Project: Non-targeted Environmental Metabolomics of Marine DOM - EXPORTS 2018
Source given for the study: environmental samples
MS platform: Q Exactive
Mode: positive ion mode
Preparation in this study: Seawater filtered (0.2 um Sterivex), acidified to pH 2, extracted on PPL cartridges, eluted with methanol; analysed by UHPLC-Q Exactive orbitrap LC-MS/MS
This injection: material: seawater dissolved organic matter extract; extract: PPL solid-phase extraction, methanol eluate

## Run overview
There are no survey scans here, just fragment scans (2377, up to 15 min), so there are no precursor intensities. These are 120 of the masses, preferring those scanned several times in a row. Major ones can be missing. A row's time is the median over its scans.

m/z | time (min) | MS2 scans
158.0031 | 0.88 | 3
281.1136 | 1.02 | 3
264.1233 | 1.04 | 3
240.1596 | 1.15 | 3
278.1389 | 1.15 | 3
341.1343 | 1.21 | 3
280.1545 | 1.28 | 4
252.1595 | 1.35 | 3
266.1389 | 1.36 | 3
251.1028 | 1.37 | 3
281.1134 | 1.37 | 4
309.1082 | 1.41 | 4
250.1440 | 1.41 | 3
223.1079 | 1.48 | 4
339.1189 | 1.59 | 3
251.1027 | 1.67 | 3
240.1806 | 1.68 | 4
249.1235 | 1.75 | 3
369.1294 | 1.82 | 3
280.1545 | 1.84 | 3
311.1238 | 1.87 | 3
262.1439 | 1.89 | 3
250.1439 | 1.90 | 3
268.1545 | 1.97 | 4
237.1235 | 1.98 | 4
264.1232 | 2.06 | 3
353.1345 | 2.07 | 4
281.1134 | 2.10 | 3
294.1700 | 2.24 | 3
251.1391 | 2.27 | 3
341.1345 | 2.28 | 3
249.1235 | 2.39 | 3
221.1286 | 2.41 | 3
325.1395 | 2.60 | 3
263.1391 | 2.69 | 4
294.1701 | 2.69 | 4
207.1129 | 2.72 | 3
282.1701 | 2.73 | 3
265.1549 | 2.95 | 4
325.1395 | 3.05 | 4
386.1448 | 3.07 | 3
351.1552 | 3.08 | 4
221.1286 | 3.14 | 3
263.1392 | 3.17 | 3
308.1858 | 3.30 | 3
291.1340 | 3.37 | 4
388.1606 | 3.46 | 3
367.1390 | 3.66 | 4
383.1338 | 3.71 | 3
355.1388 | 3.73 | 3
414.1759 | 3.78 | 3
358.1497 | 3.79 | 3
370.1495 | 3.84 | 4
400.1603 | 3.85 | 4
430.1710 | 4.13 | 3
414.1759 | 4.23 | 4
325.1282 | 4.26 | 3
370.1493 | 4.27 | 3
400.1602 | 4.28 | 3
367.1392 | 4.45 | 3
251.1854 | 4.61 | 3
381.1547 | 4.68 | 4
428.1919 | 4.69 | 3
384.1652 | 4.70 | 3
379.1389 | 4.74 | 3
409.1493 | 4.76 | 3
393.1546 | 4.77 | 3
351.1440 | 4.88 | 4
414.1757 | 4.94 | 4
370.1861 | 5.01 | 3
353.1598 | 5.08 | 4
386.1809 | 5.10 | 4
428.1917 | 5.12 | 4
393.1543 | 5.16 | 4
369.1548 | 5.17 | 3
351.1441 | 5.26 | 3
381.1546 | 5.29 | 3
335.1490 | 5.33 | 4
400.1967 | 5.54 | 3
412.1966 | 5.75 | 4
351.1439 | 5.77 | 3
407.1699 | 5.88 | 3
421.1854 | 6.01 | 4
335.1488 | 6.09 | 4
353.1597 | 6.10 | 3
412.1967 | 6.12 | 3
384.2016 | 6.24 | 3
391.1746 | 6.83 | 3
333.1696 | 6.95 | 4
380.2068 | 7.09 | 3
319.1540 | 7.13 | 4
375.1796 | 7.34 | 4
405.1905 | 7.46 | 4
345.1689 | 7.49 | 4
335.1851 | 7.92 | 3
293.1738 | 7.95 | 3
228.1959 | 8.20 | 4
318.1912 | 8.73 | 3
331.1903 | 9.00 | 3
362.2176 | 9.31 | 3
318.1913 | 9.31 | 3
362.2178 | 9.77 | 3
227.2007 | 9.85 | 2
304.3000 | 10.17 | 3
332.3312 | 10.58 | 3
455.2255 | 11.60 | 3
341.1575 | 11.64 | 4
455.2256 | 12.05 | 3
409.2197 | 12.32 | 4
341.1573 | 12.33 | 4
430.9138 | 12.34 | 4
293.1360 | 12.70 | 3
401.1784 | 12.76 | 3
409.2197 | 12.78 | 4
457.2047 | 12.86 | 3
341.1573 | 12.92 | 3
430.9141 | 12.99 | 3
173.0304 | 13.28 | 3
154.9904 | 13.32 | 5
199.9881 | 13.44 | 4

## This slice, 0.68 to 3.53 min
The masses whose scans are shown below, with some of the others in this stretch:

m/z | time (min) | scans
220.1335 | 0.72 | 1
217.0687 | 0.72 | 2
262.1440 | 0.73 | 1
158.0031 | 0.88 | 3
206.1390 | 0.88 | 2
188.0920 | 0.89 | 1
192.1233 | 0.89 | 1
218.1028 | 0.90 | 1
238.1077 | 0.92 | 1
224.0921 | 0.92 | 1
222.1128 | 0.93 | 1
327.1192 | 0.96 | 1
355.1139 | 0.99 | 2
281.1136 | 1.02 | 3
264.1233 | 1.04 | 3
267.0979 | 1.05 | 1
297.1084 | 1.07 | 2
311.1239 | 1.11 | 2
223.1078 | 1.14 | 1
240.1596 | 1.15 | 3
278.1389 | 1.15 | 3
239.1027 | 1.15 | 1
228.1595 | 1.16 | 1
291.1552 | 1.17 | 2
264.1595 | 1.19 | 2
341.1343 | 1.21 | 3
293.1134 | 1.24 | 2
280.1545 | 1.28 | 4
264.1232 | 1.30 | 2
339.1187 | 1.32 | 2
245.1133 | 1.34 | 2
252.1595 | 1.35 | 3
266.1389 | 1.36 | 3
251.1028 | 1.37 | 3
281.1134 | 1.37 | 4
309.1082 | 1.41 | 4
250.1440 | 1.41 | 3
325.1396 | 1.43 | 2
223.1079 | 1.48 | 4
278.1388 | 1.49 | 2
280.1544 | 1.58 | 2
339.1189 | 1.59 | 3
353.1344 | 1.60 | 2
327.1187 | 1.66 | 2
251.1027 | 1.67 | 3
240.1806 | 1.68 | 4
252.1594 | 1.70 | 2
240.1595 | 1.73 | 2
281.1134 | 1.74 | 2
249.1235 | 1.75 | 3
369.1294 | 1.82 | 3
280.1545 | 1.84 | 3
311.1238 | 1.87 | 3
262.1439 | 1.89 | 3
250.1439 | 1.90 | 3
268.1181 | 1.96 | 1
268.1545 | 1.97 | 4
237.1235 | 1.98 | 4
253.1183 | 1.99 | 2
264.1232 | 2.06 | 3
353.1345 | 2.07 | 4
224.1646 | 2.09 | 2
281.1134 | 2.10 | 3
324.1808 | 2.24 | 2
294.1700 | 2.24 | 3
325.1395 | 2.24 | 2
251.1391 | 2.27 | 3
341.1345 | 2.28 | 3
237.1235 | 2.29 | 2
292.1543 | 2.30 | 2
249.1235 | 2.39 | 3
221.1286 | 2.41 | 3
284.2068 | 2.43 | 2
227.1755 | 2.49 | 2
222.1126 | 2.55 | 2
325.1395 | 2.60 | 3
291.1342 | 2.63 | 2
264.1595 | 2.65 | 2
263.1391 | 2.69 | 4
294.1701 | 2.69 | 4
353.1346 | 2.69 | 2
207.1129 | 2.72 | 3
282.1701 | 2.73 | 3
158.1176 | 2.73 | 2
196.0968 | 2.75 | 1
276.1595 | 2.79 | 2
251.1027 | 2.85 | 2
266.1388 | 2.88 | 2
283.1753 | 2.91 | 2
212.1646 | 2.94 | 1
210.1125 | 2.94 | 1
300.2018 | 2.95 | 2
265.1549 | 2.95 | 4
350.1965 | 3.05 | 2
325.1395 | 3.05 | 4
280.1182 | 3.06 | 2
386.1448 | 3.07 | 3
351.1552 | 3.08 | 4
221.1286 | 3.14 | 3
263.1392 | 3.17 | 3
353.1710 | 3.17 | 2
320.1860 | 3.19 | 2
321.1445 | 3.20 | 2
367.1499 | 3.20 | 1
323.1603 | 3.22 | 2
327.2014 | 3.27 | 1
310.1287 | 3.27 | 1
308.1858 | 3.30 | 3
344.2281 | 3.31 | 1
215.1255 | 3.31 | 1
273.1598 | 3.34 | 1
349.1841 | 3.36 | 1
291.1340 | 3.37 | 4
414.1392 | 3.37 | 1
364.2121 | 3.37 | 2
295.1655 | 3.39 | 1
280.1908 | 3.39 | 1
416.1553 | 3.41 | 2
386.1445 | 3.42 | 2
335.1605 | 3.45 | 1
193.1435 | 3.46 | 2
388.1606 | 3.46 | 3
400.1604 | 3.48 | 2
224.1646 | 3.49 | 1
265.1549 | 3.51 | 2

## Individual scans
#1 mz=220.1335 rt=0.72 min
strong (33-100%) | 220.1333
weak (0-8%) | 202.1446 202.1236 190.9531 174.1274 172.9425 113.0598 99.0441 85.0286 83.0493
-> The ion is C13H18NO2+.
Peak assignments:
220.1333 precursor
202.1236 C13H16NO+ (loss of H2O)
174.1274 C12H16N+ (loss of CH2O2)
113.0598 C6H9O2+ (loss of C7H9N)
99.0441 C5H7O2+ (loss of C8H11N)
85.0286 C4H5O2+ (loss of C9H13N)
83.0493 C5H7O+ (loss of C8H11NO)

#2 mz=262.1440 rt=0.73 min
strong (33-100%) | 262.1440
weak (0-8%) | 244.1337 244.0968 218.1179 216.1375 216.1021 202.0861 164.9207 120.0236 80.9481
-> The ion is C15H20NO3+.
Peak assignments:
262.1440 precursor
244.1337 C15H18NO2+ (loss of H2O)
218.1179 C13H16NO2+ (loss of C2H4O)
216.1375 C14H18NO+ (loss of CH2O2)
216.1021 C13H14NO2+ (loss of C2H6O)
202.0861 C12H12NO2+ (loss of C3H8O)

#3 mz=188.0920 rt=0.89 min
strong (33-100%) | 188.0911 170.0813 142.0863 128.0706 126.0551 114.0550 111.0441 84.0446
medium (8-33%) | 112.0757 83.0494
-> The ion is C8H14NO4+. This scan alone may not settle the call.
Peak assignments:
188.0911 precursor
170.0813 C8H12NO3+ (loss of H2O)
142.0863 C7H12NO2+ (loss of CH2O2)
128.0706 C6H10NO2+ (loss of C2H4O2)
126.0551 C6H8NO2+ (loss of C2H6O2)
114.0550 C5H8NO2+ (loss of C3H6O2)
112.0757 C6H10NO+ (loss of C2H4O3)
111.0441 C6H7O2+ (loss of C2H7NO2)
84.0446 C4H6NO+ (loss of C4H8O3)
83.0494 C5H7O+ (loss of C3H7NO3)

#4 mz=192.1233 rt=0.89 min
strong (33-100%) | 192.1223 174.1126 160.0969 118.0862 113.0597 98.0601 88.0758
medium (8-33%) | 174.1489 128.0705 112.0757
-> Likely formula C8H17NO4 ([M+H]+, ion C8H18NO4+).
Peak assignments:
192.1223 precursor
174.1126 C8H16NO3+ (loss of H2O)
160.0969 C7H14NO3+ (loss of CH4O)
128.0705 C6H10NO2+
118.0862 C5H12NO2+ (loss of C3H6O2)
113.0597 C6H9O2+
112.0757 C6H10NO+
98.0601 C5H8NO+
88.0758 C4H10NO+ (loss of C4H8O3)

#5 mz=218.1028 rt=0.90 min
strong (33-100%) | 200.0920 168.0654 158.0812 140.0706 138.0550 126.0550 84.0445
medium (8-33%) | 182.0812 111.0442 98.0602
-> The ion is C9H16NO5+.
Peak assignments:
200.0920 C9H14NO4+ (loss of H2O)
182.0812 C9H12NO3+ (loss of 2 H2O)
168.0654 C8H10NO3+
158.0812 C7H12NO3+ (loss of C2H4O2)
140.0706 C7H10NO2+ (loss of C2H6O3)
138.0550 C7H8NO2+
126.0550 C6H8NO2+ (loss of C3H8O3)
111.0442 C6H7O2+ (loss of C3H9NO3)
98.0602 C5H8NO+ (loss of C4H8O4)
84.0445 C4H6NO+ (loss of C5H10O4)

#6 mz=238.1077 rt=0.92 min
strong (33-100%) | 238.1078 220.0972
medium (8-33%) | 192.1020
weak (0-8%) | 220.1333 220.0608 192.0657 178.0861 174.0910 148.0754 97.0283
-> The ion is C12H16NO4+.
Peak assignments:
238.1078 precursor
220.0972 C12H14NO3+ (loss of H2O)
192.1020 C11H14NO2+ (loss of CH2O2)
192.0657 C10H10NO3+ (loss of C2H6O)
178.0861 C10H12NO2+ (loss of C2H4O2)
174.0910 C11H12NO+ (loss of CH2O2 + H2O)
148.0754 C9H10NO+ (loss of C3H6O3)
97.0283 C5H5O2+ (loss of C7H11NO2)

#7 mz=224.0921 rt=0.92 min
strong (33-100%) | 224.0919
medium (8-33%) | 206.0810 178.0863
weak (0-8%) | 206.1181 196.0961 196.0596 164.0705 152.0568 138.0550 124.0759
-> The ion is C11H14NO4+.
Peak assignments:
224.0919 precursor
206.0810 C11H12NO3+ (loss of H2O)
196.0961 C10H14NO3+ (loss of CO)
196.0596 C9H10NO4+ (loss of C2H4)
178.0863 C10H12NO2+ (loss of CH2O2)
164.0705 C9H10NO2+ (loss of C2H4O2)
138.0550 C7H8NO2+ (loss of C4H6O2)
124.0759 C7H10NO+ (loss of C4H4O3)

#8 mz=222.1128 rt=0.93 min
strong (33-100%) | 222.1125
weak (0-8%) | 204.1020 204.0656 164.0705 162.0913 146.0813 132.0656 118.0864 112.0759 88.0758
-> The ion is C12H16NO3+.
Peak assignments:
222.1125 precursor
204.1020 C12H14NO2+ (loss of H2O)
164.0705 C9H10NO2+ (loss of C3H6O)
162.0913 C10H12NO+ (loss of C2H4O2)
146.0813 C6H12NO3+ (loss of C6H4)
132.0656 C5H10NO3+ (loss of C7H6)
118.0864 C5H12NO2+ (loss of C7H4O)
112.0759 C6H10NO+ (loss of C6H6O2)
88.0758 C4H10NO+ (loss of C8H6O2)

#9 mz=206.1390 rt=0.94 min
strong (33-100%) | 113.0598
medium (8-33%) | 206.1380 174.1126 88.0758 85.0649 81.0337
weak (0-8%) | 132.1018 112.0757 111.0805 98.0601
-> Likely formula C9H19NO4 ([M+H]+, ion C9H20NO4+).
Peak assignments:
206.1380 precursor
174.1126 C8H16NO3+ (loss of CH4O)
132.1018 C6H14NO2+ (loss of C3H6O2)
113.0598 C6H9O2+
112.0757 C6H10NO+
111.0805 C7H11O+
98.0601 C5H8NO+
88.0758 C4H10NO+ (loss of C5H10O3)
85.0649 C5H9O+ (loss of C4H11NO3)
81.0337 C5H5O+

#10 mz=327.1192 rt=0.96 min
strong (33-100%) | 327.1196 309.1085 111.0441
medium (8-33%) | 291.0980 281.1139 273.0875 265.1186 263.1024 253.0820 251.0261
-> Likely formula C14H18N2O7 ([M+H]+, ion C14H19N2O7+).
Peak assignments:
327.1196 precursor
309.1085 C14H17N2O6+ (loss of H2O)
291.0980 C14H15N2O5+ (loss of 2 H2O)
281.1139 C13H17N2O5+ (loss of CH2O2)
273.0875 C14H13N2O4+ (loss of 3 H2O)
265.1186 C13H17N2O4+ (loss of CH2O3)
263.1024 C13H15N2O4+ (loss of CH2O2 + H2O)
253.0820 C11H13N2O5+ (loss of C3H6O2)
111.0441 C6H7O2+

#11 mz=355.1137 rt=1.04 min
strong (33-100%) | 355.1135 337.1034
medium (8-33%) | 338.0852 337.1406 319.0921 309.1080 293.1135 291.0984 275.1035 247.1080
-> Likely formula C15H18N2O8 ([M+H]+, ion C15H19N2O8+).
Peak assignments:
355.1135 precursor
337.1034 C15H17N2O7+ (loss of H2O)
319.0921 C15H15N2O6+ (loss of 2 H2O)
309.1080 C14H17N2O6+ (loss of CH2O2)
293.1135 C14H17N2O5+ (loss of CH2O3)
291.0984 C14H15N2O5+ (loss of CH2O2 + H2O)
275.1035 C14H15N2O4+ (loss of CH4O4)
247.1080 C13H15N2O3+ (loss of C2H4O5)

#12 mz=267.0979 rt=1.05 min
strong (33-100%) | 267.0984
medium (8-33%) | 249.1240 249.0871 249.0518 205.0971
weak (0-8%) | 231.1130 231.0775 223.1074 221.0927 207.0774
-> The ion is C12H15N2O5+.
Peak assignments:
267.0984 precursor
249.0871 C12H13N2O4+ (loss of H2O)
231.0775 C12H11N2O3+ (loss of 2 H2O)
223.1074 C11H15N2O3+ (loss of CO2)
221.0927 C11H13N2O3+ (loss of CH2O2)
207.0774 C10H11N2O3+ (loss of C2H4O2)
205.0971 C11H13N2O2+ (loss of CH2O3)

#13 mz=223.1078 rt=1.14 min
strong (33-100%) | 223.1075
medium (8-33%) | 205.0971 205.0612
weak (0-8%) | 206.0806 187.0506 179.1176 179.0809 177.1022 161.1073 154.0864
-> The ion is C11H15N2O3+.
Peak assignments:
223.1075 precursor
206.0806 C11H12NO3+ (loss of NH3)
205.0971 C11H13N2O2+ (loss of H2O)
179.1176 C10H15N2O+ (loss of CO2)
179.0809 C9H11N2O2+ (loss of C2H4O)
177.1022 C10H13N2O+ (loss of CH2O2)
161.1073 C10H13N2+ (loss of CH2O3)
154.0864 C8H12NO2+ (loss of C3H3NO)

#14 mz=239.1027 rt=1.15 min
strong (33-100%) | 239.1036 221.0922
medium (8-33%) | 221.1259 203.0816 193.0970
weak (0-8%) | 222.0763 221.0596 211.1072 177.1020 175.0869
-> The ion is C11H15N2O4+.
Peak assignments:
239.1036 precursor
222.0763 C11H12NO4+ (loss of NH3)
221.0922 C11H13N2O3+ (loss of H2O)
211.1072 C10H15N2O3+ (loss of CO)
203.0816 C11H11N2O2+ (loss of 2 H2O)
193.0970 C10H13N2O2+ (loss of CH2O2)
177.1020 C10H13N2O+ (loss of CH2O3)
175.0869 C10H11N2O+ (loss of CH2O2 + H2O)

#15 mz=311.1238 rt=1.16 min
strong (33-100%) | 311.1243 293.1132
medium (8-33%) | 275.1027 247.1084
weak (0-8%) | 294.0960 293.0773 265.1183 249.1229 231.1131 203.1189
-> Likely formula C14H18N2O6 ([M+H]+, ion C14H19N2O6+).
Peak assignments:
311.1243 precursor
293.1132 C14H17N2O5+ (loss of H2O)
275.1027 C14H15N2O4+ (loss of 2 H2O)
265.1183 C13H17N2O4+ (loss of CH2O2)
249.1229 C13H17N2O3+ (loss of CH2O3)
247.1084 C13H15N2O3+ (loss of CH2O2 + H2O)
231.1131 C13H15N2O2+ (loss of CH4O4)
203.1189 C12H15N2O+ (loss of C2H4O5)

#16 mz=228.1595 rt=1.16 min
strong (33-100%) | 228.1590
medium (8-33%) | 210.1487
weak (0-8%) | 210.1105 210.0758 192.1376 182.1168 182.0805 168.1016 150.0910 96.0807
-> The ion is C12H22NO3+.
Peak assignments:
228.1590 precursor
210.1487 C12H20NO2+ (loss of H2O)
192.1376 C12H18NO+ (loss of 2 H2O)
182.1168 C10H16NO2+ (loss of C2H6O)
168.1016 C9H14NO2+ (loss of C3H8O)
150.0910 C9H12NO+
96.0807 C6H10N+ (loss of C6H12O3)

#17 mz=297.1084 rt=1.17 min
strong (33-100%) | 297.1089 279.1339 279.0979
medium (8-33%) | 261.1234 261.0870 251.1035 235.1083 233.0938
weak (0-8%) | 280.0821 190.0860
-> The ion is C13H17N2O6+.
Peak assignments:
297.1089 precursor
280.0821 C13H14NO6+ (loss of NH3)
279.0979 C13H15N2O5+ (loss of H2O)
261.0870 C13H13N2O4+ (loss of 2 H2O)
251.1035 C12H15N2O4+ (loss of CH2O2)
235.1083 C12H15N2O3+ (loss of CH2O3)
190.0860 C11H12NO2+ (loss of C2H5NO4)

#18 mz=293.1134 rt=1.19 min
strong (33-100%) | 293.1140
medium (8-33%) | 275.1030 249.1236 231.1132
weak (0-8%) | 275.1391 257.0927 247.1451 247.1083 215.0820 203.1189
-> The ion is C14H17N2O5+.
Peak assignments:
293.1140 precursor
275.1030 C14H15N2O4+ (loss of H2O)
257.0927 C14H13N2O3+ (loss of 2 H2O)
249.1236 C13H17N2O3+ (loss of CO2)
247.1083 C13H15N2O3+ (loss of CH2O2)
231.1132 C13H15N2O2+ (loss of CH2O3)
215.0820 C12H11N2O2+ (loss of C2H6O3)
203.1189 C12H15N2O+ (loss of C2H2O4)

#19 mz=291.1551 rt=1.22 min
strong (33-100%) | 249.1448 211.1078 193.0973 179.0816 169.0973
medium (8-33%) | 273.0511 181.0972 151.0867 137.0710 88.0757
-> Likely formula C12H22N2O6 ([M+H]+, ion C12H23N2O6+).
Peak assignments:
249.1448 C10H21N2O5+ (loss of C2H2O)
211.1078 C10H15N2O3+
193.0973 C10H13N2O2+
181.0972 C9H13N2O2+
179.0816 C9H11N2O2+
169.0973 C8H13N2O2+ (loss of C4H10O4)
151.0867 C8H11N2O+
137.0710 C7H9N2O+
88.0757 C4H10NO+

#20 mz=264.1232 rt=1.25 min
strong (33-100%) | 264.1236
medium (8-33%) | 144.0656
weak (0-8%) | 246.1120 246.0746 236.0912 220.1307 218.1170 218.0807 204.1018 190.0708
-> The ion is C14H18NO4+.
Peak assignments:
264.1236 precursor
246.1120 C14H16NO3+ (loss of H2O)
236.0912 C12H14NO4+ (loss of C2H4)
218.1170 C13H16NO2+ (loss of CH2O2)
218.0807 C12H12NO3+ (loss of C2H6O)
204.1018 C12H14NO2+ (loss of C2H4O2)
144.0656 C6H10NO3+ (loss of C8H8O)

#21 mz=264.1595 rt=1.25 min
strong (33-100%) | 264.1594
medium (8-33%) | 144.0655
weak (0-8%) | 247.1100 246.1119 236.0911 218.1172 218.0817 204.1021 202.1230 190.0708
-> The ion is C15H22NO3+.
Peak assignments:
264.1594 precursor
218.1172 C13H16NO2+ (loss of C2H6O)
204.1021 C12H14NO2+ (loss of C3H8O)
202.1230 C13H16NO+ (loss of C2H6O2)
144.0655 C6H10NO3+ (loss of C9H12)

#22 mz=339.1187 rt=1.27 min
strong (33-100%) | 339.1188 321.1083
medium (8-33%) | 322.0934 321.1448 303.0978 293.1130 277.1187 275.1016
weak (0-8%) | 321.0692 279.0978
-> Likely formula C15H18N2O7 ([M+H]+, ion C15H19N2O7+).
Peak assignments:
339.1188 precursor
321.1083 C15H17N2O6+ (loss of H2O)
303.0978 C15H15N2O5+ (loss of 2 H2O)
293.1130 C14H17N2O5+ (loss of CH2O2)
279.0978 C13H15N2O5+ (loss of C2H4O2)
277.1187 C14H17N2O4+ (loss of CH2O3)

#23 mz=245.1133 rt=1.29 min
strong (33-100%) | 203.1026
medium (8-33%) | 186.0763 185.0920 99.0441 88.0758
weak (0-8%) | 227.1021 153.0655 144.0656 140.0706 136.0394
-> The ion is C10H17N2O5+.
Peak assignments:
203.1026 C8H15N2O4+ (loss of C2H2O)
186.0763 C8H12NO4+ (loss of C2H5NO)
185.0920 C8H13N2O3+ (loss of C2H4O2)
153.0655 C7H9N2O2+ (loss of C3H8O3)
144.0656 C6H10NO3+ (loss of C4H7NO2)
140.0706 C7H10NO2+ (loss of C3H7NO3)
136.0394 C7H6NO2+
99.0441 C5H7O2+ (loss of C5H10N2O3)
88.0758 C4H10NO+ (loss of C6H7NO4)

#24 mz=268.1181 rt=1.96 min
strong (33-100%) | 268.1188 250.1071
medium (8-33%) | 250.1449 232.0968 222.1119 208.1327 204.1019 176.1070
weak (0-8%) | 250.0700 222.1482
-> Likely formula C13H17NO5 ([M+H]+, ion C13H18NO5+).
Peak assignments:
268.1188 precursor
250.1071 C13H16NO4+ (loss of H2O)
232.0968 C13H14NO3+ (loss of 2 H2O)
222.1119 C12H16NO3+ (loss of CH2O2)
204.1019 C12H14NO2+ (loss of CH2O2 + H2O)
176.1070 C11H14NO+ (loss of C2H4O4)

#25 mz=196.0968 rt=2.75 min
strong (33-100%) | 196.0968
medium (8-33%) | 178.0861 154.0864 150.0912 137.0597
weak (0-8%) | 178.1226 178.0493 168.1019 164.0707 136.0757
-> The ion is C10H14NO3+.
Peak assignments:
196.0968 precursor
178.0861 C10H12NO2+ (loss of H2O)
168.1019 C9H14NO2+ (loss of CO)
164.0707 C9H10NO2+ (loss of CH4O)
154.0864 C8H12NO2+ (loss of C2H2O)
150.0912 C9H12NO+ (loss of CH2O2)
137.0597 C8H9O2+ (loss of C2H5NO)
136.0757 C8H10NO+ (loss of C2H4O2)

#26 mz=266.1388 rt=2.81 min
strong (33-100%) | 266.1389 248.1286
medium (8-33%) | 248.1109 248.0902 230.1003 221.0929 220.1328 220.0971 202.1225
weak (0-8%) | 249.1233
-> The ion is C14H20NO4+.
Peak assignments:
266.1389 precursor
248.1286 C14H18NO3+ (loss of H2O)
220.1328 C13H18NO2+ (loss of CH2O2)
220.0971 C12H14NO3+ (loss of C2H6O)
202.1225 C13H16NO+ (loss of CH2O2 + H2O)

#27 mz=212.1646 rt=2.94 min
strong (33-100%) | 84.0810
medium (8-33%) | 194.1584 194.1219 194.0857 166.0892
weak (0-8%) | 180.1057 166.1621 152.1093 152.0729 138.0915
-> Low-mass fragments fit 138.0915 C8H12NO+, 84.0810 C5H10N+. Commonly read as 84.0810 (lysine or pipecolate immonium), though other structures fit. Candidate ion formulas, none certain: C12H22NO2+, score 0.16. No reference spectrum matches.

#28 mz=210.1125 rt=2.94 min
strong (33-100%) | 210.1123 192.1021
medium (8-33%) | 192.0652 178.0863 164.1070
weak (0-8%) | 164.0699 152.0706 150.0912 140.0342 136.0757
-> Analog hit: 1-acetyl-2,4-dimethoxybenzene | COc1ccc(C(C)=O)c(OC)c1 | [M+H]+ | delta +29.0265 | +CH3N. (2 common, 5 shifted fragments) So [M+H]+ of C11H15NO3. The link is tentative.
Peak assignments:
210.1123 precursor
192.1021 C11H14NO2+ (loss of H2O)
164.1070 C10H14NO+ (loss of CH2O2)
150.0912 C9H12NO+ (loss of C2H4O2)
136.0757 C8H10NO+ (loss of C3H6O2)

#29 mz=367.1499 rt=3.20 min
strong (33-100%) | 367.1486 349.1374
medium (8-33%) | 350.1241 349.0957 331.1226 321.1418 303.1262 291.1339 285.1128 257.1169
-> Tentative composition C17H23N2O7+. This scan alone may not settle the call.

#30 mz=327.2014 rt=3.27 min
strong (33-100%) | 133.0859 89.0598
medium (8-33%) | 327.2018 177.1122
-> Best structure, with high confidence: heptaethylene glycol, OCCOCCOCCOCCOCCOCCOCCO (C14H30O8, [M+H]+).
Peak assignments:
327.2018 precursor
177.1122 C8H17O4+ from *CCOCCOCCOCCO
133.0859 C6H13O3+ from *CCOCCOCCO
89.0598 C4H9O2+ from *CCOCCO
Possible structures for C14H30O8 [M+H]+ (probability):
heptaethylene glycol, OCCOCCOCCOCCOCCOCCOCCO, p=98%
none of these, p=2%

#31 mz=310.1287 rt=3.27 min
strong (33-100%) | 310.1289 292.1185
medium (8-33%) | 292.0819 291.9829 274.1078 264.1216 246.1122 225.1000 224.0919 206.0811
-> Likely formula C15H19NO6 ([M+H]+, ion C15H20NO6+).
Peak assignments:
310.1289 precursor
292.1185 C15H18NO5+ (loss of H2O)
274.1078 C15H16NO4+ (loss of 2 H2O)
246.1122 C14H16NO3+ (loss of CH2O2 + H2O)
225.1000 C11H15NO4+•
224.0919 C11H14NO4+ (loss of C4H6O2)
206.0811 C11H12NO3+ (loss of C4H8O3)

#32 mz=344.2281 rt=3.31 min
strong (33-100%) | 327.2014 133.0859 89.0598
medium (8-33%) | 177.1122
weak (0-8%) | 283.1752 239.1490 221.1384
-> Elutes with scan 30, and the two masses fit one molecule, C14H30O8, as [M+H]+ there and [M+NH4]+ here. Best structure, with high confidence: heptaethylene glycol, OCCOCCOCCOCCOCCOCCOCCO (C14H30O8, [M+NH4]+).
Peak assignments:
327.2014 C14H31O8+ (loss of NH3)
177.1122 C8H17O4+ from *CCOCCOCCOCCO
133.0859 C6H13O3+ from *CCOCCOCCO
89.0598 C4H9O2+ from *CCOCCO
Possible structures for C14H30O8 [M+NH4]+ (probability):
heptaethylene glycol, OCCOCCOCCOCCOCCOCCOCCO, p=96%
none of these, p=4%

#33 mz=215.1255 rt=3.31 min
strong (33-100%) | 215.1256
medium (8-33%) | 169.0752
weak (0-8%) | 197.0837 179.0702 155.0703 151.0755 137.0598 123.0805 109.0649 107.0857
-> The ion is C9H20NaO4+. This ion alone may not settle the call.

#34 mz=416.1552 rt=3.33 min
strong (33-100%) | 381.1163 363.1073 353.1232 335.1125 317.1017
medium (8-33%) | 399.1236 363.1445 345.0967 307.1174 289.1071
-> Likely formula C18H22O10 ([M+NH4]+, ion C18H26NO10+).
Peak assignments:
363.1073 C18H19O8+ (loss of 2 H2O + NH3)
353.1232 C17H21O8+ (loss of CH5NO2)
345.0967 C18H17O7+
335.1125 C17H19O7+
317.1017 C17H17O6+
307.1174 C16H19O6+ (loss of C2H7NO4)
289.1071 C16H17O5+

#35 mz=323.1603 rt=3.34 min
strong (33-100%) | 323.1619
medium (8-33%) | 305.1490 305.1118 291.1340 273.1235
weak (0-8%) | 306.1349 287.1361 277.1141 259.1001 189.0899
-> Tentative composition C16H23N2O5+.
Peak assignments:
323.1619 precursor
305.1490 C16H21N2O4+ (loss of H2O)
291.1340 C15H19N2O4+ (loss of CH4O)
273.1235 C15H17N2O3+

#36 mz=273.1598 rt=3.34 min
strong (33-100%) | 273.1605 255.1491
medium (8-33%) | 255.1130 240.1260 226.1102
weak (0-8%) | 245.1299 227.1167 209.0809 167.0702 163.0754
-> Likely formula C16H20N2O2 ([M+H]+, ion C16H21N2O2+).
Peak assignments:
273.1605 precursor
255.1491 C16H19N2O+ (loss of H2O)
240.1260 C15H16N2O+•
226.1102 C14H14N2O+•
163.0754 C10H11O2+ (loss of C6H10N2)

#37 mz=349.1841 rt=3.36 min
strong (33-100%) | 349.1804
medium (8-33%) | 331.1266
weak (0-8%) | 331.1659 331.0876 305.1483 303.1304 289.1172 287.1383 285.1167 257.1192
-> Likely calcium adduct ion: CaC14H33N2O3S+.

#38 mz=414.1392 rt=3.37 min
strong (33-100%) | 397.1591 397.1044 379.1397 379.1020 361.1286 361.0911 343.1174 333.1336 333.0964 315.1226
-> Likely formula C18H20O10 ([M+NH4]+, ion C18H24NO10+).
Peak assignments:
379.1020 C18H19O9+ (loss of H2O + NH3)
361.0911 C18H17O8+ (loss of 2 H2O + NH3)
333.0964 C17H17O7+

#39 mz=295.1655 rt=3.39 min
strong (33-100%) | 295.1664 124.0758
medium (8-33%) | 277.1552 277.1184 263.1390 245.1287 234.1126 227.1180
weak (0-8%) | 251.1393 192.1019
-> Tentative composition C15H23N2O4+.
Peak assignments:
295.1664 precursor
277.1552 C15H21N2O3+ (loss of H2O)
263.1390 C14H19N2O3+ (loss of CH4O)
251.1393 C13H19N2O3+ (loss of C2H4O)
245.1287 C14H17N2O2+
234.1126 C13H16NO3+ (loss of C2H7NO)
227.1180 C14H15N2O+
192.1019 C11H14NO2+ (loss of C4H9NO2)
124.0758 C7H10NO+ (loss of C8H13NO3)

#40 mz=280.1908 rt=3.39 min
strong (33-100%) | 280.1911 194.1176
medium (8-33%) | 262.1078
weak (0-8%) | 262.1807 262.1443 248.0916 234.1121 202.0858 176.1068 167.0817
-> Tentative composition C16H26NO3+.
Peak assignments:
280.1911 precursor
262.1807 C16H24NO2+ (loss of H2O)
194.1176 C11H16NO2+ (loss of C5H10O)
176.1068 C11H14NO+ (loss of C5H12O2)

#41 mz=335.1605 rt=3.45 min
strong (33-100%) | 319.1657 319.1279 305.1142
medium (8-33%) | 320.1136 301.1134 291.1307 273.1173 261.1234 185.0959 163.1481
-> Low-mass fragments fit 163.1481 C12H19+. No confident formula. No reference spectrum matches.

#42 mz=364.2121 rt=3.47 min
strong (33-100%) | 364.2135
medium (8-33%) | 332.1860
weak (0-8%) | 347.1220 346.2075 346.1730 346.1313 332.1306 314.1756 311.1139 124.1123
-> Likely formula C20H29NO5 ([M+H]+, ion C20H30NO5+).
Peak assignments:
364.2135 precursor
332.1860 C19H26NO4+ (loss of CH4O)
314.1756 C19H24NO3+
124.1123 C8H14N+

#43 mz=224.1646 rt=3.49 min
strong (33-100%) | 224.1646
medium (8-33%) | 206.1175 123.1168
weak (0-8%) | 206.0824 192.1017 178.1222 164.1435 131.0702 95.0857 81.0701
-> Tentative composition C13H22NO2+.
Peak assignments:
224.1646 precursor
178.1222 C11H16NO+ (loss of C2H6O)
164.1435 C11H18N+ (loss of C2H4O2)
123.1168 C9H15+ (loss of C4H7NO2)
95.0857 C7H11+ (loss of C6H11NO2)
81.0701 C6H9+ (loss of C7H13NO2)

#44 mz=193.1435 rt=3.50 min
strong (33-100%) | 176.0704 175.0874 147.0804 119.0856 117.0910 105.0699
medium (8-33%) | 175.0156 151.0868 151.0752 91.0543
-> Low-mass fragments fit 117.0910 C6H13O2+. No confident formula. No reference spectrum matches.

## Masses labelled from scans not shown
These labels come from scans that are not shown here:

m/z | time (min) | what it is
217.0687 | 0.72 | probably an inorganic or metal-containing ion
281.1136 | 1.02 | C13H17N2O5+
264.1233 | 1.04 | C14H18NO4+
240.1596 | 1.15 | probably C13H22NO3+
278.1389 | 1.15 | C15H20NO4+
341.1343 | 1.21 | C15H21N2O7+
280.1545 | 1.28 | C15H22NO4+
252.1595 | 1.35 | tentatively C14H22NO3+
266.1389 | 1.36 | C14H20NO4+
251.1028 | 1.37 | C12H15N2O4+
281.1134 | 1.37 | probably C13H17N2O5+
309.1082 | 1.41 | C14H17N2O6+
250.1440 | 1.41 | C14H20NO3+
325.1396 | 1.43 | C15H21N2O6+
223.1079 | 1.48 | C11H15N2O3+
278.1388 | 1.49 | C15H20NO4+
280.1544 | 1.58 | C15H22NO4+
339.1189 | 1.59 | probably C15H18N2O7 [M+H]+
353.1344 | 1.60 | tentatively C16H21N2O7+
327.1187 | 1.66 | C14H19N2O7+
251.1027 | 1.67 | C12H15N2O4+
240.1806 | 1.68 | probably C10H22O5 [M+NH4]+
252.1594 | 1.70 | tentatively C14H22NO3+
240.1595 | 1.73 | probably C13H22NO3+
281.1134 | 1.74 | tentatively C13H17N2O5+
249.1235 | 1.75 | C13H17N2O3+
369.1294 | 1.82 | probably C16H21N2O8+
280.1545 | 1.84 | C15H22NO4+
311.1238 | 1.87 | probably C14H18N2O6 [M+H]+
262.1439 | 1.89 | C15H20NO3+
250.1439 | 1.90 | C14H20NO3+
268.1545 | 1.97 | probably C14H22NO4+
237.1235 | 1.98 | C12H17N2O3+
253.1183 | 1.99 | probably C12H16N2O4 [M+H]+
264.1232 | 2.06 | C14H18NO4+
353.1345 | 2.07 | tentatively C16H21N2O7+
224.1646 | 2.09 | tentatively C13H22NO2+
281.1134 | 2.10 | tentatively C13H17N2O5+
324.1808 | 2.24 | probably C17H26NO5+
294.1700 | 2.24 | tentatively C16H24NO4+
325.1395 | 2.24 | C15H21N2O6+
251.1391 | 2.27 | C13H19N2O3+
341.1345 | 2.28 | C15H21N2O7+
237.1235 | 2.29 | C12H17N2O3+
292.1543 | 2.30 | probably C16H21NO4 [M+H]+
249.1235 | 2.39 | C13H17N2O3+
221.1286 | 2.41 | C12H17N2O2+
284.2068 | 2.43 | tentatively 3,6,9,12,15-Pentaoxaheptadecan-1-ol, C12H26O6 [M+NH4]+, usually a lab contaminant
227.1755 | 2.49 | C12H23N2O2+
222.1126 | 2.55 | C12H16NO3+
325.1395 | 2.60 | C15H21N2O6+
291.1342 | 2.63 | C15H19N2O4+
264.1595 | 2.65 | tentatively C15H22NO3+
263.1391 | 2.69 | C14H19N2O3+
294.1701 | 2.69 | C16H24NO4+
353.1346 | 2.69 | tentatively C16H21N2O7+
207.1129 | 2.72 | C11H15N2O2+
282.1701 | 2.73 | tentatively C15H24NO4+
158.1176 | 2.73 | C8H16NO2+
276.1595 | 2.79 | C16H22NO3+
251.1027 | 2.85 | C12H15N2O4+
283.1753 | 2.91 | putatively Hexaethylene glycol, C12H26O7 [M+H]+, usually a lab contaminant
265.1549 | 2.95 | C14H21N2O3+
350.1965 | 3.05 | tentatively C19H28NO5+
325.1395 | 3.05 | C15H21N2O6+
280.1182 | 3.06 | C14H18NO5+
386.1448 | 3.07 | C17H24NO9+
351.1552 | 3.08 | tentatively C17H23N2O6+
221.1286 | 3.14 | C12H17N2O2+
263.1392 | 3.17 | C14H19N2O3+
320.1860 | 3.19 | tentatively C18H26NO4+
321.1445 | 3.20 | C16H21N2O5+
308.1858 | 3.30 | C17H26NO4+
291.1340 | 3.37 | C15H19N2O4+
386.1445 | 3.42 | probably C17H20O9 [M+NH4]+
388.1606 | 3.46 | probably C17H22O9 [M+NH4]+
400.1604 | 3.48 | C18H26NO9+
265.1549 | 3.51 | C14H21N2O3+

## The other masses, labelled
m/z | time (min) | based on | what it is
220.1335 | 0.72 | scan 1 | C13H18NO2+
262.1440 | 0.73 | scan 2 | C15H20NO3+
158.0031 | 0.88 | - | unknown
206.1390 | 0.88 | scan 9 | probably C9H19NO4 [M+H]+
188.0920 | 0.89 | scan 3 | probably C8H14NO4+
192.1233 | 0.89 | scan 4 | probably C8H17NO4 [M+H]+
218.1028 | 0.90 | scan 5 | C9H16NO5+
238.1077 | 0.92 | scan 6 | C12H16NO4+
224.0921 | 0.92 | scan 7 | C11H14NO4+
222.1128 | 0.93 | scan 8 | C12H16NO3+
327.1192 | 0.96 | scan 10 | probably C14H18N2O7 [M+H]+
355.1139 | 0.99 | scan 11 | probably C15H18N2O8 [M+H]+
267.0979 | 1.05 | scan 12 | C12H15N2O5+
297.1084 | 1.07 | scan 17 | C13H17N2O6+
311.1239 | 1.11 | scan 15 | probably C14H18N2O6 [M+H]+
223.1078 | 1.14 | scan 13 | C11H15N2O3+
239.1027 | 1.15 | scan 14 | C11H15N2O4+
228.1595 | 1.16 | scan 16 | C12H22NO3+
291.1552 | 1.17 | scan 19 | probably C12H22N2O6 [M+H]+
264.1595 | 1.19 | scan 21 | C15H22NO3+
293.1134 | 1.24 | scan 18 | C14H17N2O5+
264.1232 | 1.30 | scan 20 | C14H18NO4+
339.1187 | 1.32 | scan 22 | probably C15H18N2O7 [M+H]+
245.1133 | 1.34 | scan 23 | C10H17N2O5+
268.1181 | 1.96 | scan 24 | probably C13H17NO5 [M+H]+
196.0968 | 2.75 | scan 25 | C10H14NO3+
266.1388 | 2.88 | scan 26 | C14H20NO4+
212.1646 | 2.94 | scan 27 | unknown
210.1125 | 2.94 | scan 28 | probably C11H15NO3 [M+H]+
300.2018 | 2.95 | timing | probably [M+NH4]+ of the molecule that gives 283.1753 (putatively Hexaethylene glycol), usually a lab contaminant
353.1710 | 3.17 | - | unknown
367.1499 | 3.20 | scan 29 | tentatively C17H23N2O7+
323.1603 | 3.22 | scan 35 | tentatively C16H23N2O5+
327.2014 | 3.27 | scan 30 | heptaethylene glycol, C14H30O8 [M+H]+, usually a lab contaminant
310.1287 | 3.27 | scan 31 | probably C15H19NO6 [M+H]+
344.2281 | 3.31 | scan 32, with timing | probably [M+NH4]+ of the molecule that gives 327.2014 (heptaethylene glycol), usually a lab contaminant
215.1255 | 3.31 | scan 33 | probably C9H20NaO4+
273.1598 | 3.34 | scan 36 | probably C16H20N2O2 [M+H]+
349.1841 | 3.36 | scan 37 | probably a calcium adduct ion
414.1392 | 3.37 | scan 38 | probably C18H20O10 [M+NH4]+
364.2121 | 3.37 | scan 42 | probably C20H29NO5 [M+H]+
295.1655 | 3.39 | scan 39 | tentatively C15H23N2O4+
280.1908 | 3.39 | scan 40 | tentatively C16H26NO3+
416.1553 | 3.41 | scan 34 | probably C18H22O10 [M+NH4]+
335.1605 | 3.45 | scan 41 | unknown
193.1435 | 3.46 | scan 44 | unknown
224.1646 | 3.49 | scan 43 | tentatively C13H22NO2+

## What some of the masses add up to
- At 2.91 min, 2 masses probably come from one molecule, putatively Hexaethylene glycol (C12H26O7), usually a lab contaminant: 283.1753 [M+H]+ and 300.2018 [M+NH4]+.
- At 3.27 min, 2 masses probably come from one molecule, heptaethylene glycol (C14H30O8), usually a lab contaminant: 327.2014 [M+H]+ and 344.2281 [M+NH4]+.